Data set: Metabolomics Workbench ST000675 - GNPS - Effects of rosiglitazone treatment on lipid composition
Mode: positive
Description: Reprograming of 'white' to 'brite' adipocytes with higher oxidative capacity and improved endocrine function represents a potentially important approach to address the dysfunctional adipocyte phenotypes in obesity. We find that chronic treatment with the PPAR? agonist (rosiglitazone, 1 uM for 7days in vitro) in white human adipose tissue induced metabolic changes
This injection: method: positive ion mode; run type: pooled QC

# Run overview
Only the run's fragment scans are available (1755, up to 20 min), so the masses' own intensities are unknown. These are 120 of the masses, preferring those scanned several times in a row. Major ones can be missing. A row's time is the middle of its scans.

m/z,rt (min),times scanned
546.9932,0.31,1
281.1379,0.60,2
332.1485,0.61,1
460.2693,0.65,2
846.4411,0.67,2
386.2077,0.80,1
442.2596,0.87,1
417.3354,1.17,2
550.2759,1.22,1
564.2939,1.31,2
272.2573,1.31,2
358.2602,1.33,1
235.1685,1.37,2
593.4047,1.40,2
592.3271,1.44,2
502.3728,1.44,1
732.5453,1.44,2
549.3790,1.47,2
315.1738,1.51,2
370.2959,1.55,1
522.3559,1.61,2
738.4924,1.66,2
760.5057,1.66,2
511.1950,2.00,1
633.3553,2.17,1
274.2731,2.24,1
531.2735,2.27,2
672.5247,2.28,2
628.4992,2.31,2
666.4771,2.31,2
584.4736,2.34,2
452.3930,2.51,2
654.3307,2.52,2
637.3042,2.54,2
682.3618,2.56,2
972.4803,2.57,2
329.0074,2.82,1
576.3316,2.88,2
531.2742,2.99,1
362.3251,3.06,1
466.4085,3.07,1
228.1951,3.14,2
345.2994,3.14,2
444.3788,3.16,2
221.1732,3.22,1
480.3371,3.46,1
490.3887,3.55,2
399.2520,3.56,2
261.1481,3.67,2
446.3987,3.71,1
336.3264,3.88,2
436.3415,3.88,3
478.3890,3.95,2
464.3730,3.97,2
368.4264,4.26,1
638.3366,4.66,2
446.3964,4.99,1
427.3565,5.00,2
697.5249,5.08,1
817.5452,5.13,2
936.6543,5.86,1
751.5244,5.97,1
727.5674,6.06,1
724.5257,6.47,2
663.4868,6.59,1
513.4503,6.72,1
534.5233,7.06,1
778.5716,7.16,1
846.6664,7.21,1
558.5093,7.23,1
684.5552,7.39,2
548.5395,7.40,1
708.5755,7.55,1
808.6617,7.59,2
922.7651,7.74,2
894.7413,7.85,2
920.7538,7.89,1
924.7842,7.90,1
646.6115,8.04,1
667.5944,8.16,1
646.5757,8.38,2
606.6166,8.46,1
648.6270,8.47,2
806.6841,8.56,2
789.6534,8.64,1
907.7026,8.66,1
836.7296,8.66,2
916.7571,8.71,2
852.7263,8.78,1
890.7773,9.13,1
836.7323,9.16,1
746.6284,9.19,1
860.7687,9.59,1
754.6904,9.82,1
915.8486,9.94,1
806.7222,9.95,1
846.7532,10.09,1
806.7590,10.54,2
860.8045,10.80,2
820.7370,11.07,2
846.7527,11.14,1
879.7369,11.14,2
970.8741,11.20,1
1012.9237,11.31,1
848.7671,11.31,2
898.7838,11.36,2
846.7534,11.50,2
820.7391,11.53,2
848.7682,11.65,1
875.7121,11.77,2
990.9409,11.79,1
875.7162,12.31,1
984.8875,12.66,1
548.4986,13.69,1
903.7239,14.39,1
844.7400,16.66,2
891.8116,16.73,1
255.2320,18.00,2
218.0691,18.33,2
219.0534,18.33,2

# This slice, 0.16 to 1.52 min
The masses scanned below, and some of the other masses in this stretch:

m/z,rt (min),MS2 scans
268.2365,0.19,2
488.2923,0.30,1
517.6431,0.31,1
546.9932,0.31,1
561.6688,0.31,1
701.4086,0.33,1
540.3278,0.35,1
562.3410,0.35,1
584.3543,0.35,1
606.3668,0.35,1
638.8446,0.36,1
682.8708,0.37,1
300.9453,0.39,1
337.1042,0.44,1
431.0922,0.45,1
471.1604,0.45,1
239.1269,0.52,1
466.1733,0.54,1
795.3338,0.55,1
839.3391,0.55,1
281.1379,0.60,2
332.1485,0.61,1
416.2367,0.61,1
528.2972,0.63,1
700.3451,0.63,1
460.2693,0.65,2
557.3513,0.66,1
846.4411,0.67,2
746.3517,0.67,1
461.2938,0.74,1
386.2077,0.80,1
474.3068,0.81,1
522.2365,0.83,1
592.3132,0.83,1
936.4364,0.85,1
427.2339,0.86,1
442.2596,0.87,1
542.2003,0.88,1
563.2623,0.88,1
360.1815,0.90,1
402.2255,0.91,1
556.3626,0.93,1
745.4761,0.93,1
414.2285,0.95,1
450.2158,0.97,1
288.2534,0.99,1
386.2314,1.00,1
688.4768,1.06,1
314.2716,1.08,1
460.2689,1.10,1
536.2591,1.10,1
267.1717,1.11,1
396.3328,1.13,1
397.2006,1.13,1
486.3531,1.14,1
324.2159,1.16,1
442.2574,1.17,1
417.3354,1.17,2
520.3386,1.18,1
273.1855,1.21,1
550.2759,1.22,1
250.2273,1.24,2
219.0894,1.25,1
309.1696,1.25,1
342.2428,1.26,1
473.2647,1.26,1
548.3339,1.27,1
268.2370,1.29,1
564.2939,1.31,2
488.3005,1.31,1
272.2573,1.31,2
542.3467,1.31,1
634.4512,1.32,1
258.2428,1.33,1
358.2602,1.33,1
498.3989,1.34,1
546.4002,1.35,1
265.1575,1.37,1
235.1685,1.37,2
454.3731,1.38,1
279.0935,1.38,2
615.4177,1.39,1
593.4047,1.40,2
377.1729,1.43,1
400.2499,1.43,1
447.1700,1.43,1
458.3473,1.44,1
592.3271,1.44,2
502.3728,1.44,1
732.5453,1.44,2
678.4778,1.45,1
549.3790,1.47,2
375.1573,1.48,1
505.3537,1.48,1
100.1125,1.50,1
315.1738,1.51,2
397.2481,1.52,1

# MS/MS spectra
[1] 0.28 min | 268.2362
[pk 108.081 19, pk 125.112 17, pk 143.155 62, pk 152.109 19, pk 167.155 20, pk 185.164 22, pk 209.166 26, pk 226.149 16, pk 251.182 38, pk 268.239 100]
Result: By mass alone: 143.155 C8H19N2+.

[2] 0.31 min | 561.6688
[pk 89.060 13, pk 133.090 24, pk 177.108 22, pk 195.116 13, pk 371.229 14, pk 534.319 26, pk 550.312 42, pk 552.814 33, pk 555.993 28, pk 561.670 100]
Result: By mass alone: 89.060 C4H9O2+.

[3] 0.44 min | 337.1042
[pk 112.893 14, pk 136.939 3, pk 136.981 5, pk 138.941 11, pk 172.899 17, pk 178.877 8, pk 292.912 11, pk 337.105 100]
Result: Best ion formula, uncertain: C18H18NaO5+. This ion alone may not settle the call.

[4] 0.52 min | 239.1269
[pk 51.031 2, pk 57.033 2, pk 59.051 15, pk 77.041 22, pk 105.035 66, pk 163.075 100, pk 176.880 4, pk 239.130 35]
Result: Ion C13H19O4+, likely [M+H]+ of C13H18O4; structure open. Estimated probability 0.96. Likely class: Benzene and substituted derivatives.
Peaks: 105.035 C7H5O+ | 163.075 C10H11O2+ (loss of C3H8O2) | 239.130 C13H19O4+ (precursor)

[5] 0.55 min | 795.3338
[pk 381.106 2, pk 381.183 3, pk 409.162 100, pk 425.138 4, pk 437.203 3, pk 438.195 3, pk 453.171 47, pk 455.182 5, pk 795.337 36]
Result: Composition C44H52NaO12+; not identified further. Estimated probability 0.96.
Peaks: 455.182 C27H28NaO5+ | 795.337 C44H52NaO12+ (precursor)

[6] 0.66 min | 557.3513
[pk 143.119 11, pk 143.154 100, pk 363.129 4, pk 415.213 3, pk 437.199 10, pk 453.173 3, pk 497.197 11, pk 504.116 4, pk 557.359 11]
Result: By mass alone: 143.154 C8H19N2+, 143.119 C7H15N2O+.

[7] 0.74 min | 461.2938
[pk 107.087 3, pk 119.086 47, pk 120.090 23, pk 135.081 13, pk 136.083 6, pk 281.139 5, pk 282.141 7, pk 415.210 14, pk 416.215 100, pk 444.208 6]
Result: By mass alone: 135.081 C9H11O+, 119.086 C9H11+.

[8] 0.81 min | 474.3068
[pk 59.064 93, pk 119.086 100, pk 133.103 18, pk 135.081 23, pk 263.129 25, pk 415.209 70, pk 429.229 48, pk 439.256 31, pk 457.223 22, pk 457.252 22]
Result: By mass alone: 135.081 C9H11O+, 119.086 C9H11+.

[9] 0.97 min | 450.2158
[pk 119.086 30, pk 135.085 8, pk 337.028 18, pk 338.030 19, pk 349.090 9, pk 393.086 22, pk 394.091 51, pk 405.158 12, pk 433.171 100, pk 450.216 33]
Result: Neutral losses: C2H7N to 405.158. By mass alone: 119.086 C9H11+.

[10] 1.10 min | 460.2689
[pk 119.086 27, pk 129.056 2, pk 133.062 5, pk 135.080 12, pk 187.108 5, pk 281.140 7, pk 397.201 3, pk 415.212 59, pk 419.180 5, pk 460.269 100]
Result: Best ion formula, uncertain: C26H38NO6+. Estimated probability 0.59.
Peaks: 119.086 C9H11+ | 135.080 C9H11O+ | 281.140 C15H21O5+ | 397.201 C24H29O5+ | 415.212 C24H31O6+ (loss of C2H7N) | 460.269 C26H38NO6+ (precursor)

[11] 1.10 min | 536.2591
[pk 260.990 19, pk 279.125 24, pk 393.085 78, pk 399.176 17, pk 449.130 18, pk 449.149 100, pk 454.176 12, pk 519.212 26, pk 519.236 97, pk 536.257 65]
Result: Neutral losses: NH3 to 519.236. Formula candidates: C32H39FNO3S+ 0.13.

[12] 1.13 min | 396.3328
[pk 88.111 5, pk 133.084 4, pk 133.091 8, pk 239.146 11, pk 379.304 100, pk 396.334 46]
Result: Ion C20H46NO6+, likely [M+NH4]+ of C20H42O6; structure open. This scan alone may not settle the call. Estimated probability 0.79.
Peaks: 379.304 C20H43O6+ (loss of NH3) | 396.334 C20H46NO6+ (precursor)
Chance of each structure for C20H42O6 [M+NH4]+: 2-[2-[2-[2-(2-decoxyethoxy)ethoxy]ethoxy]ethoxy]ethanol, CCCCCCCCCCOCCOCCOCCOCCOCCO (0.32) | CCCCCCC(C)CCOCCOCCOCCOCCOCCO (0.05) | CCC(C)CCCCCCOCCOCCOCCOCCOCCO (0.05) | CC(C)CCCC(C)CCOCCOCCOCCOCCOCCO (0.04) | not listed (0.54)

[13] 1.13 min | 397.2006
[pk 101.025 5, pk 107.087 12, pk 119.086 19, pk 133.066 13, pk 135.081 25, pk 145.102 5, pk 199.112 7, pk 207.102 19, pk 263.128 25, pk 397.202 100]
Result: Best ion formula, uncertain: C24H29O5+. Estimated probability 0.58.
Peaks: 107.087 C8H11+ | 119.086 C9H11+ | 133.066 C9H9O+ | 135.081 C9H11O+ | 145.102 C11H13+ | 199.112 C14H15O+ | 207.102 C12H15O3+ | 263.128 C15H19O4+ | 397.202 C24H29O5+ (precursor)
Chance of each structure for C24H30O6 [M+H-H2O]+: Dimethyldibenzylidene sorbitol, Cc1ccc(C2OC3COC(c4ccc(C)c(C)c4)OC3C(C(O)CO)O2)cc1C (0.10) | Cc1cc(C)cc(C2OC3COC(c4cc(C)cc(C)c4)OC3C(C(O)CO)O2)c1 (0.03) | not listed (0.87)

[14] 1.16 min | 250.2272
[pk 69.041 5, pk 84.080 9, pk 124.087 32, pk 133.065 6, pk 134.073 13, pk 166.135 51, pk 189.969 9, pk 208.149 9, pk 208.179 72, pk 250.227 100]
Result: Best ion formula, uncertain: C15H28N3+. This scan alone may not settle the call.

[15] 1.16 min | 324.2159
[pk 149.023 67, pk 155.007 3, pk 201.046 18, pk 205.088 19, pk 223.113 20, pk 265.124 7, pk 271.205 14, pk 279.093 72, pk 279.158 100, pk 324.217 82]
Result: Composition C18H30NO4+; not identified further. This scan alone may not settle the call.

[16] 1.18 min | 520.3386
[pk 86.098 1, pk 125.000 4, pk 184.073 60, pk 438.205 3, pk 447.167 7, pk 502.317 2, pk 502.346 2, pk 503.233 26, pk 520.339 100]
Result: Ion C26H51NO7P+, likely [M+H]+ of C26H50NO7P; structure open. Estimated probability 0.80. Likely class: Glycerophospholipids.
Peaks: 125.000 C2H6O4P+ | 184.073 C5H15NO4P+ | 520.339 C26H51NO7P+ (precursor)

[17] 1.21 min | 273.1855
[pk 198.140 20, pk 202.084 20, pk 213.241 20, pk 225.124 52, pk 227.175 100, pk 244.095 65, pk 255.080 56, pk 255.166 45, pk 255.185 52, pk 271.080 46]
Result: Composition C18H25O2+; not identified further. This scan alone may not settle the call.

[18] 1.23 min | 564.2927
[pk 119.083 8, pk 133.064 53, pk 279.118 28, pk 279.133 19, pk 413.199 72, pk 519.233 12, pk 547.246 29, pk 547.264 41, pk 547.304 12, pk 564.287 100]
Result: Formula candidates: C28H42N3O9+ 0.09.

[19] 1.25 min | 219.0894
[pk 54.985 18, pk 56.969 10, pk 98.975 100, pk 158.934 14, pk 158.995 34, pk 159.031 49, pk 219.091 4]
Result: Reads as metal adduct ion. Estimated probability 0.71.

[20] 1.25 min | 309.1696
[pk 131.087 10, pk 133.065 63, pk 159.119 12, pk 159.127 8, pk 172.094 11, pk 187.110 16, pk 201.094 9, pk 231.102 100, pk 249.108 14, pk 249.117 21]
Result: Best ion formula, uncertain: C17H25O5+. This scan alone may not settle the call. Estimated probability 0.73.
Peaks: 133.065 C9H9O+ | 231.102 C14H15O3+

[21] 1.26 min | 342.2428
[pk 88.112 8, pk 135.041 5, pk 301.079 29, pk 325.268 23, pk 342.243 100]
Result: Best ion formula, uncertain: C22H32NO2+.

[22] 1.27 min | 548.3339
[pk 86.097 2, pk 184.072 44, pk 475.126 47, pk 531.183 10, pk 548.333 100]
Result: Best ion formula, uncertain: C27H51NO8P+. This scan alone may not settle the call.

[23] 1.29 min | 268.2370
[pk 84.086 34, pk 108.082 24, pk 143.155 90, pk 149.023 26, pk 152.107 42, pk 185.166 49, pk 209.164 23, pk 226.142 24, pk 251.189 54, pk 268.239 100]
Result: Neutral losses: C3H9N to 209.164. By mass alone: 143.155 C8H19N2+.

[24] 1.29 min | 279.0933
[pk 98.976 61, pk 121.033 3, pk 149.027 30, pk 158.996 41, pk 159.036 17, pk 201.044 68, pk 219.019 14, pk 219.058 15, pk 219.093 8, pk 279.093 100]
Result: Composition C18H16OP+; not identified further. Some main peaks are unassigned, so the spectrum may be mixed.

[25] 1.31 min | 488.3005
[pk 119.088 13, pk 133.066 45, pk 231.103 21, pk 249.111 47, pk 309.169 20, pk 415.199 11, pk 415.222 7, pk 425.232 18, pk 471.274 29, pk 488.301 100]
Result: Best ion formula, uncertain: C28H42NO6+. Estimated probability 0.89.
Peaks: 231.103 C14H15O3+ | 249.111 C14H17O4+ | 309.169 C17H25O5+ | 425.232 C26H33O5+ | 471.274 C28H39O6+ (loss of NH3) | 488.301 C28H42NO6+ (precursor)

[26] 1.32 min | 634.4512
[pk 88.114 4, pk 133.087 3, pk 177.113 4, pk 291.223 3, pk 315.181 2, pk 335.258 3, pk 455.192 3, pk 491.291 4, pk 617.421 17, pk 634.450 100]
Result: Composition C33H64NO10+; not identified further. This scan alone may not settle the call.

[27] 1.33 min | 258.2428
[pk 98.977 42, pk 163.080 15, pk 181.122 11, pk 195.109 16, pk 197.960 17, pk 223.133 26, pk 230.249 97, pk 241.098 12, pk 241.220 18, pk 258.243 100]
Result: Composition C15H32NO2+; not identified further.

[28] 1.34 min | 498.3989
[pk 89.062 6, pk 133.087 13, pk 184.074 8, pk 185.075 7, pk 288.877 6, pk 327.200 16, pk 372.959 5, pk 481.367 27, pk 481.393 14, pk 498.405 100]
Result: Composition C25H56NO8+; not identified further. This scan alone may not settle the call.

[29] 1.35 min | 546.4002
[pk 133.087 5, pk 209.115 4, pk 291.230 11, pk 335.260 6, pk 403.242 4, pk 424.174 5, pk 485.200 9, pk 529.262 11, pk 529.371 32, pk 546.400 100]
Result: Composition C29H56NO8+; not identified further. This scan alone may not settle the call.

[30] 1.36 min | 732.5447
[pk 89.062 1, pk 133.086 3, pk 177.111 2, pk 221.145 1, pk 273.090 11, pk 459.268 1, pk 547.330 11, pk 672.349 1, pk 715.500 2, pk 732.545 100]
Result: Best ion formula, uncertain: C36H78NO13+. This spectrum alone may not be enough to confirm it.

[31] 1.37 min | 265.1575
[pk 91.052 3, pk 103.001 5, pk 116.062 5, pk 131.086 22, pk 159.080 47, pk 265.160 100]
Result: Best ion formula, uncertain: C19H21O+. Estimated probability 0.67.
Peaks: 116.062 C9H8+• | 131.086 C10H11+ | 159.080 C11H11O+ | 265.160 C19H21O+ (precursor)

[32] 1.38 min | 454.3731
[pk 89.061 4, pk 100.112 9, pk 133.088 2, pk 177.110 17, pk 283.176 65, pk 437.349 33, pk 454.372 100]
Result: Tentatively CCCCCCCCCCCOCCOCCOCCOCCOCCOCCO or a related isomer (C23H48O7, [M+NH4]+). Estimated probability 0.50. Likely class: Organooxygen compounds.
Peaks: 89.061 C4H9O2+ | 283.176 C12H27O7+ | 437.349 C23H49O7+ (loss of NH3) | 454.372 C23H52NO7+ (precursor)
Chance of each structure for C23H48O7 [M+NH4]+: CCCCCCCCCCCOCCOCCOCCOCCOCCOCCO (0.39) | CCCCCCCCCC(C)OCCOCCOCCOCCOCCOCCO (in silico) (0.03) | not listed (0.58)

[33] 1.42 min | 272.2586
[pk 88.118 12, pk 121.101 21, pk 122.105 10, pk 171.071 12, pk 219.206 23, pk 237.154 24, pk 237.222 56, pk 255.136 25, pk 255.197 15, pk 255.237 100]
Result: Best ion formula, uncertain: C16H34NO2+.

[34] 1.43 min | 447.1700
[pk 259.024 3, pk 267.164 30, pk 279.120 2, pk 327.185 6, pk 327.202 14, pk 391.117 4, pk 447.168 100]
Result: Formula candidates: C21H27N4O5S+ 0.11.

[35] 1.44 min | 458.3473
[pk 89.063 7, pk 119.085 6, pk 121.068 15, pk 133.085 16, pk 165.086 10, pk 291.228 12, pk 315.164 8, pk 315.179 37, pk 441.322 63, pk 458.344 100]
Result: Neutral losses: NH3 to 441.322. Formula candidates: C25H48NO6+ 0.78. The first would be C25H44O6 as [M+NH4]+. If C25H48NO6+: assigned ions: 441.322 C25H45O6+, 315.179 C16H27O6+, 119.085 C9H11+.

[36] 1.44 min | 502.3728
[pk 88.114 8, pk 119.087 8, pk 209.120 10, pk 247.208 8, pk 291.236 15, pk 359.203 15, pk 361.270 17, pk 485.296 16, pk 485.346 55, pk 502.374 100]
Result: Tentatively CCCCCCCCCc1ccc(OCCOCCOCCOCCOCCOCCO)cc1 or a related isomer (C27H48O7, [M+NH4]+). Estimated probability 0.51.
Peaks: 119.087 C9H11+ | 209.120 C15H15N+• | 247.208 C17H27O+ | 485.346 C27H49O7+ (loss of NH3) | 502.374 C27H52NO7+ (precursor)
Chance of each structure for C27H48O7 [M+NH4]+: CCCCCCCCCc1ccc(OCCOCCOCCOCCOCCOCCO)cc1 (0.37) | CCCCCCC(C)(C)c1ccc(OCCOCCOCCOCCOCCOCCO)cc1 (0.05) | CCC(C)CCC(CC)c1ccc(OCCOCCOCCOCCOCCOCCO)cc1 (0.04) | CCCCCC(C)(CC)c1ccc(OCCOCCOCCOCCOCCOCCO)cc1 (0.03) | not listed (0.51)

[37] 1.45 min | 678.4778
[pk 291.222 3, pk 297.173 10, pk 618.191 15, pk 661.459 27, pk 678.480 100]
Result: Composition C35H68NO11+; not identified further. This scan alone may not settle the call.

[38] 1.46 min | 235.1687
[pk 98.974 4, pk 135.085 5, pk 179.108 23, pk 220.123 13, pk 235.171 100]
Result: Ion C15H23O2+, likely [M+H]+ of C15H22O2; structure open. Estimated probability 0.76.
Peaks: 179.108 C11H15O2+ (loss of C4H8) | 235.171 C15H23O2+ (precursor)

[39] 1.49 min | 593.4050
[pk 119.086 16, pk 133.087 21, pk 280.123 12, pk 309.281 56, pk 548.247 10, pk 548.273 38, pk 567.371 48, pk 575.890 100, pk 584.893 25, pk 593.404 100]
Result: By mass alone: 133.087 C6H13O3+, 119.086 C9H11+.

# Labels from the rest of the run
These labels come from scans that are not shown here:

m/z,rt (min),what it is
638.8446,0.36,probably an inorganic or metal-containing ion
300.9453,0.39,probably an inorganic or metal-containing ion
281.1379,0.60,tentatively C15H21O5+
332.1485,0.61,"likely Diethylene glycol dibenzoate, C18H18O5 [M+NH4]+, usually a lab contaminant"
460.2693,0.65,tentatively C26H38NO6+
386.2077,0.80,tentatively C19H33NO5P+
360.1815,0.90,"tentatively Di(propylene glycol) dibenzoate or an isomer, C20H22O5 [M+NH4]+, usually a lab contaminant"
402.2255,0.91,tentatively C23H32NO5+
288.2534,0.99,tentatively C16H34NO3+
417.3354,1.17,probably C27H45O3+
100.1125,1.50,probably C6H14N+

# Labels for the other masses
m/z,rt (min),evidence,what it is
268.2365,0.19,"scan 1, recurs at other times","unknown (perhaps background, or a peak's tail)"
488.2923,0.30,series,"probably a PEG-type polymer or detergent, in a series 44.026 Da apart in neutral mass"
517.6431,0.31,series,"probably a PEG-type polymer or detergent, in a series 44.026 Da apart in neutral mass"
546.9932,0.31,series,"probably a PEG-type polymer or detergent, in a series 44.026 Da apart in neutral mass"
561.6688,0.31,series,"probably a PEG-type polymer or detergent, in a series 44.026 Da apart in neutral mass"
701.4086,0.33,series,"probably a PEG-type polymer or detergent, in a series 44.026 Da apart in neutral mass"
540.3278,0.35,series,"probably a PEG-type polymer or detergent, in a series 44.026 Da apart in neutral mass"
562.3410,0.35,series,"probably a PEG-type polymer or detergent, in a series 44.026 Da apart in neutral mass"
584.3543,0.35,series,"probably a PEG-type polymer or detergent, in a series 44.026 Da apart in neutral mass"
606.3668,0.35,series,"probably a PEG-type polymer or detergent, in a series 44.026 Da apart in neutral mass"
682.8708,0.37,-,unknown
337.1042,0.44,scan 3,tentatively C18H18NaO5+
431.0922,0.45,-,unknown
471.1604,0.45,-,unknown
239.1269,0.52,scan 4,probably C13H18O4 [M+H]+
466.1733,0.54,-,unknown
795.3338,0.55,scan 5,C44H52NaO12+
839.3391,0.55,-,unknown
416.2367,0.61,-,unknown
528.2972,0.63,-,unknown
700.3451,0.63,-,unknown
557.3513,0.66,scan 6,unknown
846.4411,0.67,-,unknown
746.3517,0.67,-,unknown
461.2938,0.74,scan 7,unknown
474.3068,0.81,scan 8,unknown
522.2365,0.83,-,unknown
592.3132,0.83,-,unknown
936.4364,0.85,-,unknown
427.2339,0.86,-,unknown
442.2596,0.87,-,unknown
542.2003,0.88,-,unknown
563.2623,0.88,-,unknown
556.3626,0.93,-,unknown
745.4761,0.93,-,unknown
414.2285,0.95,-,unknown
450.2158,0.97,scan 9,unknown
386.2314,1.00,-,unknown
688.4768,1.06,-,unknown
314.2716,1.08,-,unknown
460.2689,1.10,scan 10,tentatively C26H38NO6+
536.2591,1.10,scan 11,unknown
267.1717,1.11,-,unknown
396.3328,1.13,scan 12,probably C20H42O6 [M+NH4]+
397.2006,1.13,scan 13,tentatively C24H29O5+
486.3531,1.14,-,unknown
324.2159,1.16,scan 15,probably C18H30NO4+
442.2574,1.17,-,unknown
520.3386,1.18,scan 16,probably C26H50NO7P [M+H]+
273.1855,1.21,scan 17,probably C18H25O2+
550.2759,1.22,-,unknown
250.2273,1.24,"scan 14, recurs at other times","tentatively C15H28N3+ (perhaps background, or a peak's tail)"
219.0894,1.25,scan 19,probably a metal adduct ion
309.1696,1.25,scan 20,tentatively C17H25O5+
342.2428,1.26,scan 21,tentatively C22H32NO2+
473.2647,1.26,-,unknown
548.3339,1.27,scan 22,tentatively C27H51NO8P+
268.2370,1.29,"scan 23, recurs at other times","unknown (perhaps background, or a peak's tail)"
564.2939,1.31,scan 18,unknown
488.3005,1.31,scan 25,tentatively C28H42NO6+
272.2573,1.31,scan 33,tentatively C16H34NO2+
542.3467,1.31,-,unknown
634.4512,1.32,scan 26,probably C33H64NO10+
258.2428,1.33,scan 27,probably C15H32NO2+
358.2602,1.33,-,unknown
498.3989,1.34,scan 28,probably C25H56NO8+
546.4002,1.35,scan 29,"probably C29H56NO8+, in a PEG-type series, so probably a contaminant"
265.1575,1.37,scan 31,tentatively C19H21O+
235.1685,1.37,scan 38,probably C15H22O2 [M+H]+
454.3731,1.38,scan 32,"tentatively CCCCCCCCCCCOCCOCCOCCOCCOCCOCCO or an isomer, C23H48O7 [M+NH4]+, usually a lab contaminant"
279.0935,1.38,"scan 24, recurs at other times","probably C18H16OP+ (the spectrum may be mixed) (perhaps background, or a peak's tail)"
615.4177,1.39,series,"probably a PEG-type polymer or detergent, in a series 44.026 Da apart in neutral mass"
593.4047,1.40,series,"probably a PEG-type polymer or detergent, in a series 44.026 Da apart in neutral mass"
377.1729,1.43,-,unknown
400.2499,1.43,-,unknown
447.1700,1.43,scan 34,unknown
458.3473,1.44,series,"probably a PEG-type polymer or detergent, in a series 44.026 Da apart in neutral mass"
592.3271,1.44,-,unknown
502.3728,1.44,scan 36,"tentatively CCCCCCCCCc1ccc(OCCOCCOCCOCCOCCOCCO)cc1 or an isomer, C27H48O7 [M+NH4]+, usually a lab contaminant"
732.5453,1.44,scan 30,tentatively C36H78NO13+
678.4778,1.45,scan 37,probably C35H68NO11+
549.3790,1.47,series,"probably a PEG-type polymer or detergent, in a series 44.026 Da apart in neutral mass"
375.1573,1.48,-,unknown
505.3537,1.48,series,"probably a PEG-type polymer or detergent, in a series 44.026 Da apart in neutral mass"
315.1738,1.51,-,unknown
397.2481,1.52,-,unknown